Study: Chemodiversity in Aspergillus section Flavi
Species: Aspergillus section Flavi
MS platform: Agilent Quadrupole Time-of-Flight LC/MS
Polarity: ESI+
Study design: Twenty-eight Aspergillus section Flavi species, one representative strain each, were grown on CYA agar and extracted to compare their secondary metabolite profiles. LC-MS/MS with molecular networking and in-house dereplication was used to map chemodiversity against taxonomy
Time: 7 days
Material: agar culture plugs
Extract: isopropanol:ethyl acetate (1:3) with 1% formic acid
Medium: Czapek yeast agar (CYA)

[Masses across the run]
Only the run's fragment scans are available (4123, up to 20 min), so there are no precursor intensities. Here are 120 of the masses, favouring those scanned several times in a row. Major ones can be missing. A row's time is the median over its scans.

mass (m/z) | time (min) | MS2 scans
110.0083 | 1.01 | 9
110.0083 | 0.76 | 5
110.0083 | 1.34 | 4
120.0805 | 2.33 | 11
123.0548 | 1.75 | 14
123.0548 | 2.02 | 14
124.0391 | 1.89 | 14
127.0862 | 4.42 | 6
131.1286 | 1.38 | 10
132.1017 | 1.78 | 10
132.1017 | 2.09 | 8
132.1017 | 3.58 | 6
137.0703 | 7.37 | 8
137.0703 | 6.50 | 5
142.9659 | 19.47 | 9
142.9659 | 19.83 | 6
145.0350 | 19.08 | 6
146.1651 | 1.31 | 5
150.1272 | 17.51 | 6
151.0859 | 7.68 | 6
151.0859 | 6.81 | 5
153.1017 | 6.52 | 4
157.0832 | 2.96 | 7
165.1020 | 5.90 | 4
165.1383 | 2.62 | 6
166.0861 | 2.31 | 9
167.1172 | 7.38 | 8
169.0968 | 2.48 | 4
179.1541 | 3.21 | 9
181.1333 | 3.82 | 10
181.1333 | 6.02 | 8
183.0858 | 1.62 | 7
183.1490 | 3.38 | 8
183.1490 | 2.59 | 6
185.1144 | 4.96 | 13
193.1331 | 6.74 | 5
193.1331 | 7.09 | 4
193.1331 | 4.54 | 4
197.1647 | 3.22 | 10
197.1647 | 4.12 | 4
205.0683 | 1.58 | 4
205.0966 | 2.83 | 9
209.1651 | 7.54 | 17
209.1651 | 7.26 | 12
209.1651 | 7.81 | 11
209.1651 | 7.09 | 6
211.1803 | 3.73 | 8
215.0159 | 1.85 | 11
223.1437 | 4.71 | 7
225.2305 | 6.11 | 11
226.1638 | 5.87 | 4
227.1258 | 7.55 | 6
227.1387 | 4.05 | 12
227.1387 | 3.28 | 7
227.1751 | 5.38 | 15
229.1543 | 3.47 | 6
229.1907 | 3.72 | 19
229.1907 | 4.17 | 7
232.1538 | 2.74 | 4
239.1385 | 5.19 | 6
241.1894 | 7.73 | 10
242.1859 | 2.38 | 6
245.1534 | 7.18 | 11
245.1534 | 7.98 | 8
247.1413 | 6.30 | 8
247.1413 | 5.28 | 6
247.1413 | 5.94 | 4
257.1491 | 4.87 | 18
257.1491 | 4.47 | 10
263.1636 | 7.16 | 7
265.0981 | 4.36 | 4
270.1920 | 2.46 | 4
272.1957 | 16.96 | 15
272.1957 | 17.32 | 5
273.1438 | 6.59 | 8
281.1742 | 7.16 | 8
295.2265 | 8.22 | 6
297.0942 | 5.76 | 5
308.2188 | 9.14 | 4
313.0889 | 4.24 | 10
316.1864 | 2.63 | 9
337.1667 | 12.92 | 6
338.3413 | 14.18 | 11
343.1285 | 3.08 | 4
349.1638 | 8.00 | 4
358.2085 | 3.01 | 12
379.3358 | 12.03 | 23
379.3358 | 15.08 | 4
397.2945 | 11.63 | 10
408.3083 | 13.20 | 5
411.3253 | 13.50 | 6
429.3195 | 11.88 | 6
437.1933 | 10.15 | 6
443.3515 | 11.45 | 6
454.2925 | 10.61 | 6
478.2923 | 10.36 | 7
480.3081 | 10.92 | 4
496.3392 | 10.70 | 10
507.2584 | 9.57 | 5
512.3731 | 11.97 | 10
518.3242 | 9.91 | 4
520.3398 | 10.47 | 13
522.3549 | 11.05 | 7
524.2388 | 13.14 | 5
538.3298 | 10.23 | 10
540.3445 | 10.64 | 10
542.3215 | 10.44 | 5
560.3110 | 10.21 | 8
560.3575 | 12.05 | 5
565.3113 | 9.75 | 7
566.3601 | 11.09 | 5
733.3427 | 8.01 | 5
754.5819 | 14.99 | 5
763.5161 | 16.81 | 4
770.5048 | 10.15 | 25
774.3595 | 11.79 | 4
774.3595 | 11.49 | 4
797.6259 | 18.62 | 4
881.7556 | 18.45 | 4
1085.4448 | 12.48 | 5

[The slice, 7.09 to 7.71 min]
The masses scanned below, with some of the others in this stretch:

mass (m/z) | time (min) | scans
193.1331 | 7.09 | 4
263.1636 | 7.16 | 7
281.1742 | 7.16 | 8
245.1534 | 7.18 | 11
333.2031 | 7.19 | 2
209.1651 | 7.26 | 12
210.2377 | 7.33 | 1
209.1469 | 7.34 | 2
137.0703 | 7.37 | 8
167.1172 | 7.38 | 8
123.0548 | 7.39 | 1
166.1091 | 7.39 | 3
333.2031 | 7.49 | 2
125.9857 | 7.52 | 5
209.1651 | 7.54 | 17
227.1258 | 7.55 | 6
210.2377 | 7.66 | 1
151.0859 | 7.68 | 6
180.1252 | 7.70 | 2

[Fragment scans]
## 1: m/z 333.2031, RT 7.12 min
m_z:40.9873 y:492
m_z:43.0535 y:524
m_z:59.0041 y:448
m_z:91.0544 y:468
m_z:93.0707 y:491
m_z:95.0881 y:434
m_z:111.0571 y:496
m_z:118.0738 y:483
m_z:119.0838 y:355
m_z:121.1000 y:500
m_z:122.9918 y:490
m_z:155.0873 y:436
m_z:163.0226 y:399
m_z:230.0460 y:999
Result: Fragments with one fitting formula: 121.1000 C9H13+, 91.0544 C7H7+, 43.0535 C3H7+. Commonly read as 91.0544 (benzyl or tropylium), though other structures fit.

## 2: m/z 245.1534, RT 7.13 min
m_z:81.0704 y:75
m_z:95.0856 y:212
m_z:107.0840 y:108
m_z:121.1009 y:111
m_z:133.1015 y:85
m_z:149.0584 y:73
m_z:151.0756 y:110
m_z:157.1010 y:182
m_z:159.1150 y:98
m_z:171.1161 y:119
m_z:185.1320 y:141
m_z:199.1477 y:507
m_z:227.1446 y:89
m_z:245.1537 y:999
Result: Composition C16H21O2+; not identified further. May be an in-source fragment. Estimated probability 1.00.
Peak assignments: 81.0704: C6H9+ | 95.0856: C7H11+ | 121.1009: C9H13+ | 133.1015: C10H13+ | 149.0584: C9H9O2+ loss of C7H12 | 151.0756: C9H11O2+ loss of C7H10 | 157.1010: C12H13+ loss of C4H8O2 | 171.1161: C13H15+ loss of C3H6O2 | 185.1320: C14H17+ loss of C2H4O2 | 199.1477: C15H19+ loss of CH2O2 | 245.1537: C16H21O2+ (precursor)

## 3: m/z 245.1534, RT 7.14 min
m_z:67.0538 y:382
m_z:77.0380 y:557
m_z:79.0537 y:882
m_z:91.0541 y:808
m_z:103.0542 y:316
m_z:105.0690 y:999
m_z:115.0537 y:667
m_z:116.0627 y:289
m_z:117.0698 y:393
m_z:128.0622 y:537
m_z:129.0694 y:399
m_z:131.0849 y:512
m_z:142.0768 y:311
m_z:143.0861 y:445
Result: Composition C16H21O2+; not identified further. May be an in-source fragment. Estimated probability 1.00.
Peak assignments: 67.0538: C5H7+ | 77.0380: C6H5+ | 79.0537: C6H7+ | 91.0541: C7H7+ | 103.0542: C8H7+ | 105.0690: C8H9+ | 115.0537: C9H7+ | 116.0627: C9H8+• | 117.0698: C9H9+ | 128.0622: C10H8+• | 129.0694: C10H9+ | 131.0849: C10H11+ | 142.0768: C11H10+• | 143.0861: C11H11+

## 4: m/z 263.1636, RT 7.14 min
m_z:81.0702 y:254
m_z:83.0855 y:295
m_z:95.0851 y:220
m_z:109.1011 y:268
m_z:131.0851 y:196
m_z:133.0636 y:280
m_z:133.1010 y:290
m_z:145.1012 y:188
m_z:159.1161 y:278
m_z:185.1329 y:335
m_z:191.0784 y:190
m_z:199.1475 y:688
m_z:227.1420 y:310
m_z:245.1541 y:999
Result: Composition C16H23O3+; not identified further. Estimated probability 1.00.
Peak assignments: 81.0702: C6H9+ | 83.0855: C6H11+ | 95.0851: C7H11+ | 109.1011: C8H13+ | 131.0851: C10H11+ | 133.0636: C9H9O+ | 133.1010: C10H13+ | 145.1012: C11H13+ | 159.1161: C12H15+ | 185.1329: C14H17+ loss of C2H6O3 | 199.1475: C15H19+ loss of CH2O2 + H2O | 227.1420: C16H19O+ loss of 2 H2O | 245.1541: C16H21O2+ loss of H2O

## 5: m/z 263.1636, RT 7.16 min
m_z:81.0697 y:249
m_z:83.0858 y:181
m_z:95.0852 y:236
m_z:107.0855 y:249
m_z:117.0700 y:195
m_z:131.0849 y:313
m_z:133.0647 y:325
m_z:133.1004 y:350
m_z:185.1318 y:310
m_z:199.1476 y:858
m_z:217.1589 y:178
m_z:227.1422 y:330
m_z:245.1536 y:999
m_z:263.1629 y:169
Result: Composition C16H23O3+; not identified further. Estimated probability 1.00.
Peak assignments: 81.0697: C6H9+ | 83.0858: C6H11+ | 95.0852: C7H11+ | 107.0855: C8H11+ | 117.0700: C9H9+ | 131.0849: C10H11+ | 133.0647: C9H9O+ | 133.1004: C10H13+ | 185.1318: C14H17+ loss of C2H6O3 | 199.1476: C15H19+ loss of CH2O2 + H2O | 217.1589: C15H21O+ loss of CH2O2 | 227.1422: C16H19O+ loss of 2 H2O | 245.1536: C16H21O2+ loss of H2O | 263.1629: C16H23O3+ (precursor)

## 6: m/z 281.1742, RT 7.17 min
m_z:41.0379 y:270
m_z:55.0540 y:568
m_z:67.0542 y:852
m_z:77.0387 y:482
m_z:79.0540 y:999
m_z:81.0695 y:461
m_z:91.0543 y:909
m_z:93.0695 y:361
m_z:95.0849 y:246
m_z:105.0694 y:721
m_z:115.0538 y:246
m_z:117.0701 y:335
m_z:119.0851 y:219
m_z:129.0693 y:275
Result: Composition C16H25O4+; not identified further. Estimated probability 1.00.
Peak assignments: 41.0379: C3H5+ | 55.0540: C4H7+ | 67.0542: C5H7+ | 77.0387: C6H5+ | 79.0540: C6H7+ | 81.0695: C6H9+ | 91.0543: C7H7+ | 93.0695: C7H9+ | 95.0849: C7H11+ | 105.0694: C8H9+ | 115.0538: C9H7+ | 117.0701: C9H9+ | 119.0851: C9H11+ | 129.0693: C10H9+

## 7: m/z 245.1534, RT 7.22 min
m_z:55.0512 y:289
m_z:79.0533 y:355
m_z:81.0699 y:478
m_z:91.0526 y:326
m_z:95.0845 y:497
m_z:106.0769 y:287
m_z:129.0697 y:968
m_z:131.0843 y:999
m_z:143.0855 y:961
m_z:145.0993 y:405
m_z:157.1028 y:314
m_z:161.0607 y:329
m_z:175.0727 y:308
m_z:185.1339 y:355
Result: Composition C16H21O2+; not identified further. May be an in-source fragment. Estimated probability 0.99.
Peak assignments: 79.0533: C6H7+ | 81.0699: C6H9+ | 95.0845: C7H11+ | 106.0769: C8H10+• | 129.0697: C10H9+ | 131.0843: C10H11+ | 143.0855: C11H11+

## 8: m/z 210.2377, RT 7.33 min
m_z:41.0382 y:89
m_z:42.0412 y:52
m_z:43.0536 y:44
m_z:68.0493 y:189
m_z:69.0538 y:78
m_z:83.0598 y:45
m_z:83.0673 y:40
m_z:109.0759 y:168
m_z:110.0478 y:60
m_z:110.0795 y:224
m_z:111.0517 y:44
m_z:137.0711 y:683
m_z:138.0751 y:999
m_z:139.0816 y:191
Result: No confident match or formula.

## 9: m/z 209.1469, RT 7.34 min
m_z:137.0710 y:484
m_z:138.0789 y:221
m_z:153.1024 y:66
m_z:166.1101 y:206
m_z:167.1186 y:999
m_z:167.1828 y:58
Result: Not annotated.

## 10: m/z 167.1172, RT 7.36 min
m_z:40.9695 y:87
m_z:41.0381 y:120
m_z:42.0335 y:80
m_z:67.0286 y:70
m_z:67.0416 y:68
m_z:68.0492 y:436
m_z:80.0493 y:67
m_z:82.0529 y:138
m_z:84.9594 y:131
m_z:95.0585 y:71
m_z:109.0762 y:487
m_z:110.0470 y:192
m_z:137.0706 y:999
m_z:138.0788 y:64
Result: Best ion formula, uncertain: C9H15N2O+. May be an in-source fragment. Estimated probability 0.89.
Peak assignments: 41.0381: C3H5+ | 42.0335: C2H4N+ | 67.0286: C3H3N2+ | 68.0492: C4H6N+ loss of C5H9NO | 80.0493: C5H6N+ loss of C4H9NO | 109.0762: C6H9N2+ loss of C3H6O | 110.0470: C5H6N2O+• | 137.0706: C7H9N2O+ loss of C2H6

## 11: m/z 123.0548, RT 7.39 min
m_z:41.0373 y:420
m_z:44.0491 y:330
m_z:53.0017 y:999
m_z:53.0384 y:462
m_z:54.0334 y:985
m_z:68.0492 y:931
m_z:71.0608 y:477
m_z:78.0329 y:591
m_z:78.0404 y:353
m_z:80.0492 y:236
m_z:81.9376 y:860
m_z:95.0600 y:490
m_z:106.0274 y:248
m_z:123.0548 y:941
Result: Composition C6H7N2O+; not identified further. Estimated probability 0.99.
Peak assignments: 53.0017: C3HO+ loss of C3H6N2 | 53.0384: C4H5+ loss of C2H2N2O | 54.0334: C3H4N+ loss of C3H3NO | 68.0492: C4H6N+ loss of C2HNO | 78.0329: C5H4N+ loss of CH3NO | 80.0492: C5H6N+ loss of HNCO | 95.0600: C5H7N2+ loss of CO | 123.0548: C6H7N2O+ (precursor)

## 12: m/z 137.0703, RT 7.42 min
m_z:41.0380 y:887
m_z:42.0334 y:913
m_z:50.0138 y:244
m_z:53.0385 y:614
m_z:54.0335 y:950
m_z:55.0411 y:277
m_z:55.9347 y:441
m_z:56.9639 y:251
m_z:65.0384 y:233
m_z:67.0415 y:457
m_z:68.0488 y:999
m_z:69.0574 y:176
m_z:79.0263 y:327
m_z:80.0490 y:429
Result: Composition C7H9N2O+; not identified further. A better scan would help confirm this. Estimated probability 0.97.
Peak assignments: 41.0380: C3H5+ loss of C4H4N2O | 42.0334: C2H4N+ loss of C5H5NO | 53.0385: C4H5+ loss of C3H4N2O | 54.0335: C3H4N+ loss of C4H5NO | 65.0384: C5H5+ loss of C2H4N2O | 68.0488: C4H6N+ loss of C3H3NO | 80.0490: C5H6N+ loss of C2H3NO

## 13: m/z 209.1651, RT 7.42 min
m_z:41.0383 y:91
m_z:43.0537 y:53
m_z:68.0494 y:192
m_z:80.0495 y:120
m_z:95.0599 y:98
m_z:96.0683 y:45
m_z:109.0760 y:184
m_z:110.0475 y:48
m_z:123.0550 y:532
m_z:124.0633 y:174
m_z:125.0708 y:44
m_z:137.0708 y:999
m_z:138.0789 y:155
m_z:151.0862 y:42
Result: Likely formula C12H20N2O ([M+H]+, ion C12H21N2O+). Estimated probability 0.78. Likely class: Diazines.
Peak assignments: 41.0383: C3H5+ | 43.0537: C3H7+ | 68.0494: C4H6N+ | 80.0495: C5H6N+ | 95.0599: C5H7N2+ | 109.0760: C6H9N2+ | 123.0550: C6H7N2O+ loss of C6H14 | 124.0633: C6H8N2O+• | 125.0708: C6H9N2O+ loss of C6H12 | 137.0708: C7H9N2O+ loss of C5H12 | 138.0789: C7H10N2O+• | 151.0862: C8H11N2O+ loss of C4H10
Structure candidates for C12H20N2O [M+H]+, most likely first: Deoxyaspergillic acid, CCC(C)c1cnc(CC(C)C)c(=O)[nH]1, p=8% | 5-sec-Butyl-2-isopropyl-3-methoxypyrazine, CCC(C)c1cnc(C(C)C)c(OC)n1, p=3% | 5-Isobutyl-2-isopropyl-3-methoxypyrazine, COc1nc(CC(C)C)cnc1C(C)C, p=3% | something else, p=86%

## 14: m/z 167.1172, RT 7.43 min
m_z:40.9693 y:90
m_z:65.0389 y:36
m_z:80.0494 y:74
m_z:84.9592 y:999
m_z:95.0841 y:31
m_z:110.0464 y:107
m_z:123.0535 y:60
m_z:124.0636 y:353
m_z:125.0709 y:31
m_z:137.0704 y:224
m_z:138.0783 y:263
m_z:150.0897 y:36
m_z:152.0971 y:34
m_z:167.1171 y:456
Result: Best ion formula, uncertain: C9H15N2O+. May be an in-source fragment.

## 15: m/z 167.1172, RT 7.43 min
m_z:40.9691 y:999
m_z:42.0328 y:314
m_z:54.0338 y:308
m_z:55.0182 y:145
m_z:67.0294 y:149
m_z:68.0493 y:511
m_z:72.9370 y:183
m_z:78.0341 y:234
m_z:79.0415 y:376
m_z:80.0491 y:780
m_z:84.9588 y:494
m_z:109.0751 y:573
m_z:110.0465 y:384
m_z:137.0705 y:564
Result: Best ion formula, uncertain: C9H15N2O+. May be an in-source fragment. Estimated probability 0.89.
Peak assignments: 42.0328: C2H4N+ | 54.0338: C3H4N+ | 55.0182: C3H3O+ | 67.0294: C3H3N2+ | 68.0493: C4H6N+ loss of C5H9NO | 78.0341: C5H4N+ loss of C4H11NO | 79.0415: C5H5N+• | 80.0491: C5H6N+ loss of C4H9NO | 109.0751: C6H9N2+ loss of C3H6O | 110.0465: C5H6N2O+• | 137.0705: C7H9N2O+ loss of C2H6

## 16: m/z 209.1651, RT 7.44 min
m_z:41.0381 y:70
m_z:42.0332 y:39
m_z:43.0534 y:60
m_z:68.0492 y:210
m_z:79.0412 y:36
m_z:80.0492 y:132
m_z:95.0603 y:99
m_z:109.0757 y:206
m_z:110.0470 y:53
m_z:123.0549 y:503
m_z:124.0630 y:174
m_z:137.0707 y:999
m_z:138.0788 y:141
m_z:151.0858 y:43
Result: Likely formula C12H20N2O ([M+H]+, ion C12H21N2O+). Estimated probability 0.78. Likely class: Diazines.
Peak assignments: 41.0381: C3H5+ | 43.0534: C3H7+ | 68.0492: C4H6N+ | 80.0492: C5H6N+ | 95.0603: C5H7N2+ | 109.0757: C6H9N2+ | 123.0549: C6H7N2O+ loss of C6H14 | 124.0630: C6H8N2O+• | 137.0707: C7H9N2O+ loss of C5H12 | 138.0788: C7H10N2O+• | 151.0858: C8H11N2O+ loss of C4H10
Structure candidates for C12H20N2O [M+H]+, most likely first: Deoxyaspergillic acid, CCC(C)c1cnc(CC(C)C)c(=O)[nH]1, p=8% | 5-sec-Butyl-2-isopropyl-3-methoxypyrazine, CCC(C)c1cnc(C(C)C)c(OC)n1, p=3% | 5-Isobutyl-2-isopropyl-3-methoxypyrazine, COc1nc(CC(C)C)cnc1C(C)C, p=3% | something else, p=86%

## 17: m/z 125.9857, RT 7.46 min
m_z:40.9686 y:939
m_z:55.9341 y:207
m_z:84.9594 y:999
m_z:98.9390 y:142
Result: Likely inorganic or metal-containing ion. Estimated probability 0.80.

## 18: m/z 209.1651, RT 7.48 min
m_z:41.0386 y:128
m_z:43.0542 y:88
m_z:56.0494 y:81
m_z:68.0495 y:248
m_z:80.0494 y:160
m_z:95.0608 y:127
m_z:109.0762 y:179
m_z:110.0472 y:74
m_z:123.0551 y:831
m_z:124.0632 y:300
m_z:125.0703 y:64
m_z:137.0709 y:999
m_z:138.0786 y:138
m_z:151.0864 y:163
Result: Likely formula C12H20N2O ([M+H]+, ion C12H21N2O+). Estimated probability 0.86.
Peak assignments: 41.0386: C3H5+ | 43.0542: C3H7+ | 56.0494: C3H6N+ | 68.0495: C4H6N+ | 80.0494: C5H6N+ | 95.0608: C5H7N2+ | 109.0762: C6H9N2+ | 123.0551: C6H7N2O+ loss of C6H14 | 124.0632: C6H8N2O+• | 125.0703: C6H9N2O+ loss of C6H12 | 137.0709: C7H9N2O+ loss of C5H12 | 138.0786: C7H10N2O+• | 151.0864: C8H11N2O+ loss of C4H10
Structure candidates for C12H20N2O [M+H]+, most likely first: Flavacol, CC(C)Cc1cnc(CC(C)C)c(=O)[nH]1, p=23% | Deoxyaspergillic acid, CCC(C)c1cnc(CC(C)C)c(=O)[nH]1, p=5% | something else, p=72%

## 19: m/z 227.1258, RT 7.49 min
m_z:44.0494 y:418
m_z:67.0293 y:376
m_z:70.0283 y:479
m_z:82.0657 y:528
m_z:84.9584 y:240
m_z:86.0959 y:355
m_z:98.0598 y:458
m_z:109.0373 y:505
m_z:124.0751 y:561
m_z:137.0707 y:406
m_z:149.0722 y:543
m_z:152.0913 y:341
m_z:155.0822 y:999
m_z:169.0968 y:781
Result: Fragments with one fitting formula: 86.0959 C5H12N+, 82.0657 C5H8N+, 67.0293 C3H3N2+, 44.0494 C2H6N+. Commonly read as 86.0959 (leucine or isoleucine immonium), though other structures fit.

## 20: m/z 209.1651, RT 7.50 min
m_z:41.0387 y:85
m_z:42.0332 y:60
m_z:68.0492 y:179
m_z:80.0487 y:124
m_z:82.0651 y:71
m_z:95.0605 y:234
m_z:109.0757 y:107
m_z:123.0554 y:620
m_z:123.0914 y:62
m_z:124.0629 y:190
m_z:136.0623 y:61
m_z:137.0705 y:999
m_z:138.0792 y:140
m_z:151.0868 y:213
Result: Likely formula C12H20N2O ([M+H]+, ion C12H21N2O+). Estimated probability 0.85.
Peak assignments: 41.0387: C3H5+ | 42.0332: C2H4N+ | 68.0492: C4H6N+ | 80.0487: C5H6N+ | 82.0651: C5H8N+ | 95.0605: C5H7N2+ | 109.0757: C6H9N2+ | 123.0554: C6H7N2O+ loss of C6H14 | 123.0914: C7H11N2+ loss of C5H10O | 124.0629: C6H8N2O+• | 137.0705: C7H9N2O+ loss of C5H12 | 138.0792: C7H10N2O+• | 151.0868: C8H11N2O+ loss of C4H10
Structure candidates for C12H20N2O [M+H]+, most likely first: Flavacol, CC(C)Cc1cnc(CC(C)C)c(=O)[nH]1, p=23% | Deoxyaspergillic acid, CCC(C)c1cnc(CC(C)C)c(=O)[nH]1, p=5% | something else, p=72%

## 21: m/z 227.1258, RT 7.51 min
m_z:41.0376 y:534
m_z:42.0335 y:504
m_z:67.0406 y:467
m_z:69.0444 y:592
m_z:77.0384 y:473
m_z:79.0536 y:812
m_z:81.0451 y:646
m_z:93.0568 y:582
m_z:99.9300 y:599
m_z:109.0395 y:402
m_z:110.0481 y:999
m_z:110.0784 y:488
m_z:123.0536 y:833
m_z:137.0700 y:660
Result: Fragments with one fitting formula: 81.0451 C4H5N2+, 79.0536 C6H7+, 77.0384 C6H5+, 69.0444 C3H5N2+, 42.0335 C2H4N+.

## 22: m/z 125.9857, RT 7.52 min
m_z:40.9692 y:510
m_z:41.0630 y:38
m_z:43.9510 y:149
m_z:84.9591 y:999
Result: Likely inorganic or metal-containing ion. Estimated probability 0.80.

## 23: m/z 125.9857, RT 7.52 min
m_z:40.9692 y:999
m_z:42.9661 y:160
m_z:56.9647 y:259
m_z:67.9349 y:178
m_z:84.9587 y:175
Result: Likely inorganic or metal-containing ion. Estimated probability 0.80.

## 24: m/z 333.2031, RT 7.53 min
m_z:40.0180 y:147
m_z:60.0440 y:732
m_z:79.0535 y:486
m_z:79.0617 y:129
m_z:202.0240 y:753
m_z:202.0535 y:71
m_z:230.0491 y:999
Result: Fragments with one fitting formula: 79.0535 C6H7+, 60.0440 C2H6NO+, 40.0180 C2H2N+.

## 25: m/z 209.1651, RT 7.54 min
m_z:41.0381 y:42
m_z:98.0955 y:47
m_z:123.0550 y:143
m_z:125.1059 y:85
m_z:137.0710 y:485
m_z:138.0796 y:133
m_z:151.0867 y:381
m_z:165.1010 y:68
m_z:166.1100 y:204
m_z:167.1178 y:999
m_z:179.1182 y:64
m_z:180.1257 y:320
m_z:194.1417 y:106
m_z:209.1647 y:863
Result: [M+H]+ of C12H20N2O; a weak lead is Deoxyaspergillic acid, CCC(C)c1cnc(CC(C)C)c(=O)[nH]1 or something close to it. Estimated probability 0.51. Likely class: Diazines.
Peak assignments: 41.0381: C3H5+ | 98.0955: C6H12N+ | 123.0550: C6H7N2O+ loss of C6H14 | 137.0710: C7H9N2O+ loss of C5H12 | 151.0867: C8H11N2O+ loss of C4H10 | 165.1010: C9H13N2O+ loss of C3H8 | 166.1100: C9H14N2O+• | 167.1178: C9H15N2O+ loss of C3H6 | 179.1182: C10H15N2O+ loss of C2H6 | 180.1257: C10H16N2O+• | 194.1417: C11H18N2O+• | 209.1647: C12H21N2O+ (precursor)
Structure candidates for C12H20N2O [M+H]+, most likely first: Deoxyaspergillic acid, CCC(C)c1cnc(CC(C)C)c(=O)[nH]1, p=41% | 5-sec-Butyl-2-isopropyl-3-methoxypyrazine, CCC(C)c1cnc(C(C)C)c(OC)n1, p=11% | 5-Isobutyl-2-isopropyl-3-methoxypyrazine, COc1nc(CC(C)C)cnc1C(C)C, p=10% | 3,6-Di-sec-butyl-2(1H)-pyrazinone, CCC(C)c1cnc(C(C)CC)c(=O)[nH]1, p=5% | something else, p=33%

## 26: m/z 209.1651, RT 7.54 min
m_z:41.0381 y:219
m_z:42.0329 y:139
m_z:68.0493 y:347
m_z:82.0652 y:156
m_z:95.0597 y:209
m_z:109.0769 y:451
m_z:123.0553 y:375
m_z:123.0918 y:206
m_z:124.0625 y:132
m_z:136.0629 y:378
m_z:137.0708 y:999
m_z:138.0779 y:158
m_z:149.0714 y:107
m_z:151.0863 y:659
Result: Likely formula C12H20N2O ([M+H]+, ion C12H21N2O+). Estimated probability 0.76. Likely class: Diazines.
Peak assignments: 41.0381: C3H5+ | 42.0329: C2H4N+ | 68.0493: C4H6N+ | 82.0652: C5H8N+ | 95.0597: C5H7N2+ | 123.0553: C6H7N2O+ loss of C6H14 | 123.0918: C7H11N2+ loss of C5H10O | 124.0625: C6H8N2O+• | 137.0708: C7H9N2O+ loss of C5H12 | 138.0779: C7H10N2O+• | 151.0863: C8H11N2O+ loss of C4H10
Structure candidates for C12H20N2O [M+H]+, most likely first: Deoxyaspergillic acid, CCC(C)c1cnc(CC(C)C)c(=O)[nH]1, p=8% | 5-sec-Butyl-2-isopropyl-3-methoxypyrazine, CCC(C)c1cnc(C(C)C)c(OC)n1, p=3% | 5-Isobutyl-2-isopropyl-3-methoxypyrazine, COc1nc(CC(C)C)cnc1C(C)C, p=3% | something else, p=86%

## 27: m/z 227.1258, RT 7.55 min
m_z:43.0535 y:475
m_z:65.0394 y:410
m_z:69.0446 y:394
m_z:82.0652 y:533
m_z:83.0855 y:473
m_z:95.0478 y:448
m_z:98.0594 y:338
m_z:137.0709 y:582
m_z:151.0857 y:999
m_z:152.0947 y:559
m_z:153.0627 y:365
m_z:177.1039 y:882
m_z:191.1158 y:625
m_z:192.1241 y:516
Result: Losses from the precursor: C2H5NO2 to 152.0947. Fragments with one fitting formula: 83.0855 C6H11+, 82.0652 C5H8N+, 69.0446 C3H5N2+, 43.0535 C3H7+.

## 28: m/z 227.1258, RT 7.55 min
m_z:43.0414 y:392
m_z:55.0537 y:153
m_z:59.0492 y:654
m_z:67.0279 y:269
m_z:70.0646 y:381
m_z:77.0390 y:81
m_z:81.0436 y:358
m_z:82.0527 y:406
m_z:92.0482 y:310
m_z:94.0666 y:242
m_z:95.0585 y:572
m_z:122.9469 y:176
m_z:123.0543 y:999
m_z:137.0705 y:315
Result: Fragments with one fitting formula: 70.0646 C4H8N+, 59.0492 C3H7O+, 55.0537 C4H7+. Commonly read as 70.0646 (proline immonium), though other structures fit.

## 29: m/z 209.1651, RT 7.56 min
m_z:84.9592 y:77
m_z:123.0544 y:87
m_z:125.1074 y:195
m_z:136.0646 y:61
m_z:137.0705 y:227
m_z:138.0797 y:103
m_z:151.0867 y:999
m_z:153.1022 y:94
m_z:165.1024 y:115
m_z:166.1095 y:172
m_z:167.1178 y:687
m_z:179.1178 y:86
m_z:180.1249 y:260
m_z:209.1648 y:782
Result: [M+H]+ of C12H20N2O; a weak lead is Deoxyaspergillic acid, CCC(C)c1cnc(CC(C)C)c(=O)[nH]1 or something close to it. Estimated probability 0.51. Likely class: Diazines.
Peak assignments: 123.0544: C6H7N2O+ loss of C6H14 | 125.1074: C7H13N2+ loss of C5H8O | 137.0705: C7H9N2O+ loss of C5H12 | 151.0867: C8H11N2O+ loss of C4H10 | 153.1022: C8H13N2O+ loss of C4H8 | 165.1024: C9H13N2O+ loss of C3H8 | 166.1095: C9H14N2O+• | 167.1178: C9H15N2O+ loss of C3H6 | 179.1178: C10H15N2O+ loss of C2H6 | 180.1249: C10H16N2O+• | 209.1648: C12H21N2O+ (precursor)
Structure candidates for C12H20N2O [M+H]+, most likely first: Deoxyaspergillic acid, CCC(C)c1cnc(CC(C)C)c(=O)[nH]1, p=41% | 5-sec-Butyl-2-isopropyl-3-methoxypyrazine, CCC(C)c1cnc(C(C)C)c(OC)n1, p=11% | 5-Isobutyl-2-isopropyl-3-methoxypyrazine, COc1nc(CC(C)C)cnc1C(C)C, p=10% | 3,6-Di-sec-butyl-2(1H)-pyrazinone, CCC(C)c1cnc(C(C)CC)c(=O)[nH]1, p=5% | something else, p=33%

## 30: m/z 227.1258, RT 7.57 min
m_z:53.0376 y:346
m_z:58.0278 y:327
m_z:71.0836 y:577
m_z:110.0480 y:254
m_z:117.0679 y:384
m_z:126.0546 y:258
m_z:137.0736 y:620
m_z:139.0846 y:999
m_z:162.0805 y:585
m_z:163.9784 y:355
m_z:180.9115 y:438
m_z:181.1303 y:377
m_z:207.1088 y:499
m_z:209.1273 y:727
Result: Fragments with one fitting formula: 53.0376 C4H5+.

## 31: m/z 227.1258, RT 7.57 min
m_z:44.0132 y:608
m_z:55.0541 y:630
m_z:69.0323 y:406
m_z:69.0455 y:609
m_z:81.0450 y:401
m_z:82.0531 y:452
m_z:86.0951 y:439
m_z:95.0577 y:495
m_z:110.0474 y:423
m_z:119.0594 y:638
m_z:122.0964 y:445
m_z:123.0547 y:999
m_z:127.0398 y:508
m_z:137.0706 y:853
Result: Fragments with one fitting formula: 122.0964 C8H12N+, 119.0594 C7H7N2+, 81.0450 C4H5N2+, 55.0541 C4H7+.

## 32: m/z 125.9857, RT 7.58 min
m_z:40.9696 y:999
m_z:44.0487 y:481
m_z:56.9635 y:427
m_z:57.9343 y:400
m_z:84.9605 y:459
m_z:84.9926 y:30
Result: Likely inorganic or metal-containing ion. Estimated probability 0.80.

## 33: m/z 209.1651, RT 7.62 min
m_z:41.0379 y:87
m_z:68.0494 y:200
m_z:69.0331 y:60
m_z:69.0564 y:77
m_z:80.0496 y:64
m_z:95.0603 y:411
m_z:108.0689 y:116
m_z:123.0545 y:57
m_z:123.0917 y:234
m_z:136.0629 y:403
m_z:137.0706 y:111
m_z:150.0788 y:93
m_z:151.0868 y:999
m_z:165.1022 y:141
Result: Likely formula C12H20N2O ([M+H]+, ion C12H21N2O+). Estimated probability 0.77. Likely class: Diazines.
Peak assignments: 41.0379: C3H5+ | 68.0494: C4H6N+ | 69.0331: C4H5O+ | 80.0496: C5H6N+ | 95.0603: C5H7N2+ | 108.0689: C6H8N2+• | 123.0545: C6H7N2O+ loss of C6H14 | 123.0917: C7H11N2+ loss of C5H10O | 137.0706: C7H9N2O+ loss of C5H12 | 151.0868: C8H11N2O+ loss of C4H10 | 165.1022: C9H13N2O+ loss of C3H8
Structure candidates for C12H20N2O [M+H]+, most likely first: 5-Isobutyl-2-isopropyl-3-methoxypyrazine, COc1nc(CC(C)C)cnc1C(C)C, p=13% | Deoxyaspergillic acid, CCC(C)c1cnc(CC(C)C)c(=O)[nH]1, p=8% | 5-sec-Butyl-2-isopropyl-3-methoxypyrazine, CCC(C)c1cnc(C(C)C)c(OC)n1, p=8% | 3,6-Di-sec-butyl-2(1H)-pyrazinone, CCC(C)c1cnc(C(C)CC)c(=O)[nH]1, p=7% | something else, p=64%

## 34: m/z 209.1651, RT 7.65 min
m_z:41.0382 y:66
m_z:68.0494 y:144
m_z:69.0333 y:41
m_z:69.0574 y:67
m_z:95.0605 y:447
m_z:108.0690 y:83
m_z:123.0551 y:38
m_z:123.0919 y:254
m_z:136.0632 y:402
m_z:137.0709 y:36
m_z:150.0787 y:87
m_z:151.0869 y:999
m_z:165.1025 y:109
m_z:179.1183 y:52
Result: Likely formula C12H20N2O ([M+H]+, ion C12H21N2O+). Estimated probability 0.78. Likely class: Diazines.
Peak assignments: 41.0382: C3H5+ | 68.0494: C4H6N+ | 69.0333: C4H5O+ | 95.0605: C5H7N2+ | 123.0919: C7H11N2+ loss of C5H10O | 151.0869: C8H11N2O+ loss of C4H10 | 165.1025: C9H13N2O+ loss of C3H8 | 179.1183: C10H15N2O+ loss of C2H6
Structure candidates for C12H20N2O [M+H]+, most likely first: 5-Isobutyl-2-isopropyl-3-methoxypyrazine, COc1nc(CC(C)C)cnc1C(C)C, p=13% | Deoxyaspergillic acid, CCC(C)c1cnc(CC(C)C)c(=O)[nH]1, p=8% | 5-sec-Butyl-2-isopropyl-3-methoxypyrazine, CCC(C)c1cnc(C(C)C)c(OC)n1, p=8% | 3,6-Di-sec-butyl-2(1H)-pyrazinone, CCC(C)c1cnc(C(C)CC)c(=O)[nH]1, p=7% | something else, p=64%

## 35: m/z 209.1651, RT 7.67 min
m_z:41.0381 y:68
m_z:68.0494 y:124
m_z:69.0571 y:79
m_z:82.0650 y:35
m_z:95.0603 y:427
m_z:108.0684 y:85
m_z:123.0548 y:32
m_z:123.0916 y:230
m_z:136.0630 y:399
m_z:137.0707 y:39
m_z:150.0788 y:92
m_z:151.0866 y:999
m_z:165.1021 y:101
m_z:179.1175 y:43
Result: Likely formula C12H20N2O ([M+H]+, ion C12H21N2O+). Estimated probability 0.78. Likely class: Diazines.
Peak assignments: 41.0381: C3H5+ | 68.0494: C4H6N+ | 95.0603: C5H7N2+ | 123.0916: C7H11N2+ loss of C5H10O | 151.0866: C8H11N2O+ loss of C4H10 | 165.1021: C9H13N2O+ loss of C3H8 | 179.1175: C10H15N2O+ loss of C2H6
Structure candidates for C12H20N2O [M+H]+, most likely first: 5-Isobutyl-2-isopropyl-3-methoxypyrazine, COc1nc(CC(C)C)cnc1C(C)C, p=13% | Deoxyaspergillic acid, CCC(C)c1cnc(CC(C)C)c(=O)[nH]1, p=8% | 5-sec-Butyl-2-isopropyl-3-methoxypyrazine, CCC(C)c1cnc(C(C)C)c(OC)n1, p=8% | 3,6-Di-sec-butyl-2(1H)-pyrazinone, CCC(C)c1cnc(C(C)CC)c(=O)[nH]1, p=7% | something else, p=64%

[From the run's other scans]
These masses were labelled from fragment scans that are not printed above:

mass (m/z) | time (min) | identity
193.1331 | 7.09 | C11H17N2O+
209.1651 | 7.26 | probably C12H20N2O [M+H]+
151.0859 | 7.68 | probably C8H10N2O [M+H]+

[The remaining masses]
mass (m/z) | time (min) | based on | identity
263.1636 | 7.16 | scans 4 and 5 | C16H23O3+
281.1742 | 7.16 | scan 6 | C16H25O4+
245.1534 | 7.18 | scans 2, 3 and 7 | C16H21O2+
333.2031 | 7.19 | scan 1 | not assigned
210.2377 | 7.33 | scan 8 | not assigned
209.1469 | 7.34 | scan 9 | not assigned
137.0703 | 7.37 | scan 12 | probably C7H9N2O+
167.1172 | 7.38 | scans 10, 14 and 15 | tentatively C9H15N2O+
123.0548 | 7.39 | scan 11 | C6H7N2O+
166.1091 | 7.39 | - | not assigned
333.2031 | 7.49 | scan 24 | not assigned
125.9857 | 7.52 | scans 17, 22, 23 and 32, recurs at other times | probably an inorganic or metal-containing ion (perhaps background, or a peak's tail)
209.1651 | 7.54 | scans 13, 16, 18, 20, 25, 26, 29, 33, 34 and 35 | tentatively Deoxyaspergillic acid or an isomer, C12H20N2O [M+H]+
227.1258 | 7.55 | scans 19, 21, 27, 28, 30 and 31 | not assigned
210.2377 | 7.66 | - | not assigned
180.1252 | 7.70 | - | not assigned